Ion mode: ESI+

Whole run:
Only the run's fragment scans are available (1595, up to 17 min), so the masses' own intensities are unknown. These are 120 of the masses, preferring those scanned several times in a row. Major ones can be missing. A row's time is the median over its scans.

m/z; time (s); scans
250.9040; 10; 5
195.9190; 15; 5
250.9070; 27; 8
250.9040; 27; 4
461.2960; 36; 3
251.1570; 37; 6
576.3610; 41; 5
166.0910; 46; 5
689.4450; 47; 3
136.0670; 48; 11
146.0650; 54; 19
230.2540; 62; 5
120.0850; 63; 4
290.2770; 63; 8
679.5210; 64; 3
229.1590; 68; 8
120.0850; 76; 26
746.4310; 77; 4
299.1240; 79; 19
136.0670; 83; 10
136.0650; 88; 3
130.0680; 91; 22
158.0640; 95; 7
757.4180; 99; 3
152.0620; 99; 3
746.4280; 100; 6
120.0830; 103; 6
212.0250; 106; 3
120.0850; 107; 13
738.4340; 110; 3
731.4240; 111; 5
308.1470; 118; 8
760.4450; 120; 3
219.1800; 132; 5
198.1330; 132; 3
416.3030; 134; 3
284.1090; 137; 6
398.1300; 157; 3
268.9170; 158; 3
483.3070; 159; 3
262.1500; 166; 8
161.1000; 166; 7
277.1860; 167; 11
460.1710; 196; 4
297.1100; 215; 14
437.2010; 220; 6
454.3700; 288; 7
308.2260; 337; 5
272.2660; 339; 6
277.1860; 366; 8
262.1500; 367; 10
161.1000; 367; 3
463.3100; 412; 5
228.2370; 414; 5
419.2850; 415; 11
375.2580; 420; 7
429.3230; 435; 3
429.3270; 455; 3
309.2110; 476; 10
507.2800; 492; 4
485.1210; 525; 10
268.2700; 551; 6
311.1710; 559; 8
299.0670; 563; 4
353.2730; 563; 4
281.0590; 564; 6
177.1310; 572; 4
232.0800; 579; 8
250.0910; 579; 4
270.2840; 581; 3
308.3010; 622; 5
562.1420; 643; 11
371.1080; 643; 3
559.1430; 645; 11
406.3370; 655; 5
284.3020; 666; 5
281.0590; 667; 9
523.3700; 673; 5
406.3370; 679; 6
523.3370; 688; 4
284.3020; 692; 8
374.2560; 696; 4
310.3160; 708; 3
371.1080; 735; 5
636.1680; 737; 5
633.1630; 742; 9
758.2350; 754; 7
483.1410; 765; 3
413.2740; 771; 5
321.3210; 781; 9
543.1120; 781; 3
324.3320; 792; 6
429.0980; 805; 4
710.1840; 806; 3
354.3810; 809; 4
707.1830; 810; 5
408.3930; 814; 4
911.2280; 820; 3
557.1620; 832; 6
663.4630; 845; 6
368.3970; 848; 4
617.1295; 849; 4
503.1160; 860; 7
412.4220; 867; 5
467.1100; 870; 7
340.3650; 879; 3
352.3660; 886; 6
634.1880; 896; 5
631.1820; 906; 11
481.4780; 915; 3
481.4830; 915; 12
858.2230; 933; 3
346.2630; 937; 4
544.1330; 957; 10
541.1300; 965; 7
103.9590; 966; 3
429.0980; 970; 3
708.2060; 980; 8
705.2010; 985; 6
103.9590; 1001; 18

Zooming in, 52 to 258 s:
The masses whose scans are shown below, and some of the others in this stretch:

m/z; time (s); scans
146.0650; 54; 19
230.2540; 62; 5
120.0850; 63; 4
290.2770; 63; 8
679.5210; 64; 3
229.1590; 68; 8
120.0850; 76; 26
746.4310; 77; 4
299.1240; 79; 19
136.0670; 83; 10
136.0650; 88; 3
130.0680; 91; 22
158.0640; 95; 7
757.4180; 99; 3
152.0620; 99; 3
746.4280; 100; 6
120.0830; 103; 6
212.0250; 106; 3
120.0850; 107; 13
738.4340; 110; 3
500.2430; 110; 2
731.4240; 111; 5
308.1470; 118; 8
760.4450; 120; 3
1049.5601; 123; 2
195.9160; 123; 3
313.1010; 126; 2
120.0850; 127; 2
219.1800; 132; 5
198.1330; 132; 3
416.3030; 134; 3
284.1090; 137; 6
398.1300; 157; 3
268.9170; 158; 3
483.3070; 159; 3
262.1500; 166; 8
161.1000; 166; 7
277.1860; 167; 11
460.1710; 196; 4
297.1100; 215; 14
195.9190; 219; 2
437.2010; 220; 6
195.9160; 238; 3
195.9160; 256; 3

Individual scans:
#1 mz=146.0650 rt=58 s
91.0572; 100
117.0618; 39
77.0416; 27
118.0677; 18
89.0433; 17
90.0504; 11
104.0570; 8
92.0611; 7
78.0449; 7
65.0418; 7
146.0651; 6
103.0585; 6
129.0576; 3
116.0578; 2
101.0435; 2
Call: Tentative composition C6H12NOS+. This spectrum alone may not be enough to confirm it.
Peaks:
  146.0651: C6H12NOS+ (precursor)
  103.0585: C5H11S+ (loss of HNCO)
  91.0572: C4H11S+ (loss of C2HNO)
  77.0416: C3H9S+ (loss of C3H3NO)

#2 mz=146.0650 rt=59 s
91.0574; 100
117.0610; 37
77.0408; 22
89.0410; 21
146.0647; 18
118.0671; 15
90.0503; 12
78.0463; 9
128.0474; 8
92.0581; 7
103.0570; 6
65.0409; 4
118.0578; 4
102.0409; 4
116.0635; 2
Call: Tentative composition C6H12NOS+. This spectrum alone may not be enough to confirm it.
Peaks:
  146.0647: C6H12NOS+ (precursor)
  103.0570: C5H11S+ (loss of HNCO)
  91.0574: C4H11S+ (loss of C2HNO)
  89.0410: C4H9S+ (loss of C2H3NO)

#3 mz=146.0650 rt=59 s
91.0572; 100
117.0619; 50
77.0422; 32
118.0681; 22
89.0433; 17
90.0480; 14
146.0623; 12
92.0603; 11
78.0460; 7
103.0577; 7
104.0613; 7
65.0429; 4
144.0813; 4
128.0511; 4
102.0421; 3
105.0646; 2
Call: Tentative composition C6H12NOS+. This spectrum alone may not be enough to confirm it.
Peaks:
  146.0623: C6H12NOS+ (precursor)
  103.0577: C5H11S+ (loss of HNCO)
  91.0572: C4H11S+ (loss of C2HNO)
  77.0422: C3H9S+ (loss of C3H3NO)

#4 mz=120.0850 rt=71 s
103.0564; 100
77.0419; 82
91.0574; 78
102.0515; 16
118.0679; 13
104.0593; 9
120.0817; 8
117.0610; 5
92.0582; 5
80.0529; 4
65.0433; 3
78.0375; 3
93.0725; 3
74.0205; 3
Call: The ion is C5H14NS+.
Peaks:
  91.0574: C4H11S+ (loss of CH3N)
  77.0419: C3H9S+ (loss of C2H5N)

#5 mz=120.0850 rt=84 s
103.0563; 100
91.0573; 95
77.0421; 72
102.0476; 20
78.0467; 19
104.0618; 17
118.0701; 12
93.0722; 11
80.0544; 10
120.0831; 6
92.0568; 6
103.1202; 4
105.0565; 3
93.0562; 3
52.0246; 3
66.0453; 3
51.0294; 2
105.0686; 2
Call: The ion is C5H14NS+.

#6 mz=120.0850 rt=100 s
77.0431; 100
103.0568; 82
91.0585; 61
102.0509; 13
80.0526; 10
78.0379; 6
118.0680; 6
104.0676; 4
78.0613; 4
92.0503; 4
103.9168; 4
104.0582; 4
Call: The ion is C5H14NS+.
Peaks:
  103.0568: C5H11S+ (loss of NH3)
  91.0585: C4H11S+ (loss of CH3N)
  78.0379: C2H8NS+ (loss of C3H6)

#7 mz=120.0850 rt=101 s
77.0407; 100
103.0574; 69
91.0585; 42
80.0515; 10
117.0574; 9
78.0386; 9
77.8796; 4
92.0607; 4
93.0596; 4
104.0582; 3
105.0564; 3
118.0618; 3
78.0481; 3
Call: The ion is C5H14NS+.
Peaks:
  103.0574: C5H11S+ (loss of NH3)
  91.0585: C4H11S+ (loss of CH3N)

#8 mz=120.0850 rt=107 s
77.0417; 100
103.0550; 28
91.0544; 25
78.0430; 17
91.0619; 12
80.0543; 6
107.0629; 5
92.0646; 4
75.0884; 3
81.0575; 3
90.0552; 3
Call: The ion is C5H14NS+. A better scan would help confirm this.
Peaks:
  77.0417: C3H9S+ (loss of C2H5N)

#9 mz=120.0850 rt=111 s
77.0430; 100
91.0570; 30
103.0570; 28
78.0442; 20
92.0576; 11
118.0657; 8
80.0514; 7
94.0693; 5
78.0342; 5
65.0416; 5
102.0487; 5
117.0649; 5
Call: The ion is C5H14NS+.

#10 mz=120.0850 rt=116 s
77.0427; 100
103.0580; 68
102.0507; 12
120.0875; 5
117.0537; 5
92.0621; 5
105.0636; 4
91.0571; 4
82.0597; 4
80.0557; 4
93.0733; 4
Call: Tentative composition C5H14NS+.
Peaks:
  103.0580: C5H11S+ (loss of NH3)
  91.0571: C4H11S+ (loss of CH3N)
  77.0427: C3H9S+ (loss of C2H5N)

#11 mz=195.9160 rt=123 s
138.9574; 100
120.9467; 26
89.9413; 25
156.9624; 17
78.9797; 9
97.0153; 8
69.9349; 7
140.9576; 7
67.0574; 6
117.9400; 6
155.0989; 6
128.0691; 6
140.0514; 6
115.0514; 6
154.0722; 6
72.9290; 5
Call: Likely inorganic or metal-containing ion.

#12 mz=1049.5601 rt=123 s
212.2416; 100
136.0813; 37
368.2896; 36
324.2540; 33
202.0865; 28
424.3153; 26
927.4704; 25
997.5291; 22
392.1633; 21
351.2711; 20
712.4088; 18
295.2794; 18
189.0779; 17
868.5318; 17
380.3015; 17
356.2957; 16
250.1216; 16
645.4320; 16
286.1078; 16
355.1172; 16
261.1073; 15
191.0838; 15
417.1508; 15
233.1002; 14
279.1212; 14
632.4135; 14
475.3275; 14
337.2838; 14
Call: Tentative composition C48H77N10O16+.
Peaks:
  997.5291: C45H75N9O16+•
  356.2957: C24H38NO+
  324.2540: C19H34NO3+
  261.1073: C10H17N2O6+
  202.0865: C12H12NO2+
  189.0779: C9H9N4O+

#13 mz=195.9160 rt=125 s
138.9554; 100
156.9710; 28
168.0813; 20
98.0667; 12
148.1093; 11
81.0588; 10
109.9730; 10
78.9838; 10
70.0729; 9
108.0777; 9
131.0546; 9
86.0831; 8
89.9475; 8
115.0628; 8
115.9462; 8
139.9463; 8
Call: Likely inorganic or metal-containing ion. A better scan would help confirm this.

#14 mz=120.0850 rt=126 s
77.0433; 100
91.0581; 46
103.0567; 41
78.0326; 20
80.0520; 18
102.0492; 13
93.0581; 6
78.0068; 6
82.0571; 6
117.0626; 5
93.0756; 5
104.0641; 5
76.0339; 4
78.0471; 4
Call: The ion is C5H14NS+.

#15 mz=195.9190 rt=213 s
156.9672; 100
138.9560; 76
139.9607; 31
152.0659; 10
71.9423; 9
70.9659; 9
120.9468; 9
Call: Likely inorganic or metal-containing ion.

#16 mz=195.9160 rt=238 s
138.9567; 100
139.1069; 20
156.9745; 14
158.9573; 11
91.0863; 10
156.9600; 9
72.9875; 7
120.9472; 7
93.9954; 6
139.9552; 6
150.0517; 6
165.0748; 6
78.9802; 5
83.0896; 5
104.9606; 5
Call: Likely inorganic or metal-containing ion.

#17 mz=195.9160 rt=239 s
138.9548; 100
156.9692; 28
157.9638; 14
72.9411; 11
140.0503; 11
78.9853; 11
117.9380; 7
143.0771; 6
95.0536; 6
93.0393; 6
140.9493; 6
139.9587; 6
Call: Likely inorganic or metal-containing ion.

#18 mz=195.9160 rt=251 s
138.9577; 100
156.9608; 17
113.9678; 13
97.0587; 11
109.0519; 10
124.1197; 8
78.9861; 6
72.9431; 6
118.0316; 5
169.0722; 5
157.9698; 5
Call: Likely inorganic or metal-containing ion.

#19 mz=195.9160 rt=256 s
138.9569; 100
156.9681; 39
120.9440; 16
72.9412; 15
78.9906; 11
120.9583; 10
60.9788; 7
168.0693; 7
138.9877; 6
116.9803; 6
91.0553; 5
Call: Likely inorganic or metal-containing ion.

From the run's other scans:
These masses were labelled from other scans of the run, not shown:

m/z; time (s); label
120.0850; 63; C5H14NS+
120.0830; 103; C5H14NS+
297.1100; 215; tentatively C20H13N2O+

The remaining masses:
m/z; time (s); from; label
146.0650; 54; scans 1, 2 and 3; tentatively C6H12NOS+
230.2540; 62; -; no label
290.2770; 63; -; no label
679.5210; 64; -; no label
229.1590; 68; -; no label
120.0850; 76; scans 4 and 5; C5H14NS+
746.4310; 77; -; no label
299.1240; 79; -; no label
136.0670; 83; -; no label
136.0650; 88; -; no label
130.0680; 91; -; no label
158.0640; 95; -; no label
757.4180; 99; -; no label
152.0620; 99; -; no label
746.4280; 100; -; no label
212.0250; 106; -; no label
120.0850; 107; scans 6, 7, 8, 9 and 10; C5H14NS+
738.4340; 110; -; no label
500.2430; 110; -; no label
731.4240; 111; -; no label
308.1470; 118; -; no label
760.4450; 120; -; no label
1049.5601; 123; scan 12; tentatively C48H77N10O16+
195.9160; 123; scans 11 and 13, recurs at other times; probably an inorganic or metal-containing ion (perhaps background, or a peak's tail)
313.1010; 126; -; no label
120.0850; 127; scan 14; probably C5H14NS+
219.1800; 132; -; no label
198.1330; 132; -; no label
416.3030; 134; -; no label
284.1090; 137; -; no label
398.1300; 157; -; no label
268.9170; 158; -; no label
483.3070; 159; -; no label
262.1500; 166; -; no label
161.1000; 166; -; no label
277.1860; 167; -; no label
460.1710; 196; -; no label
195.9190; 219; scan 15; probably an inorganic or metal-containing ion
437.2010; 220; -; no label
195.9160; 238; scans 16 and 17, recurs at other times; probably an inorganic or metal-containing ion (perhaps background, or a peak's tail)
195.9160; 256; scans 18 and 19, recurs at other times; probably an inorganic or metal-containing ion (perhaps background, or a peak's tail)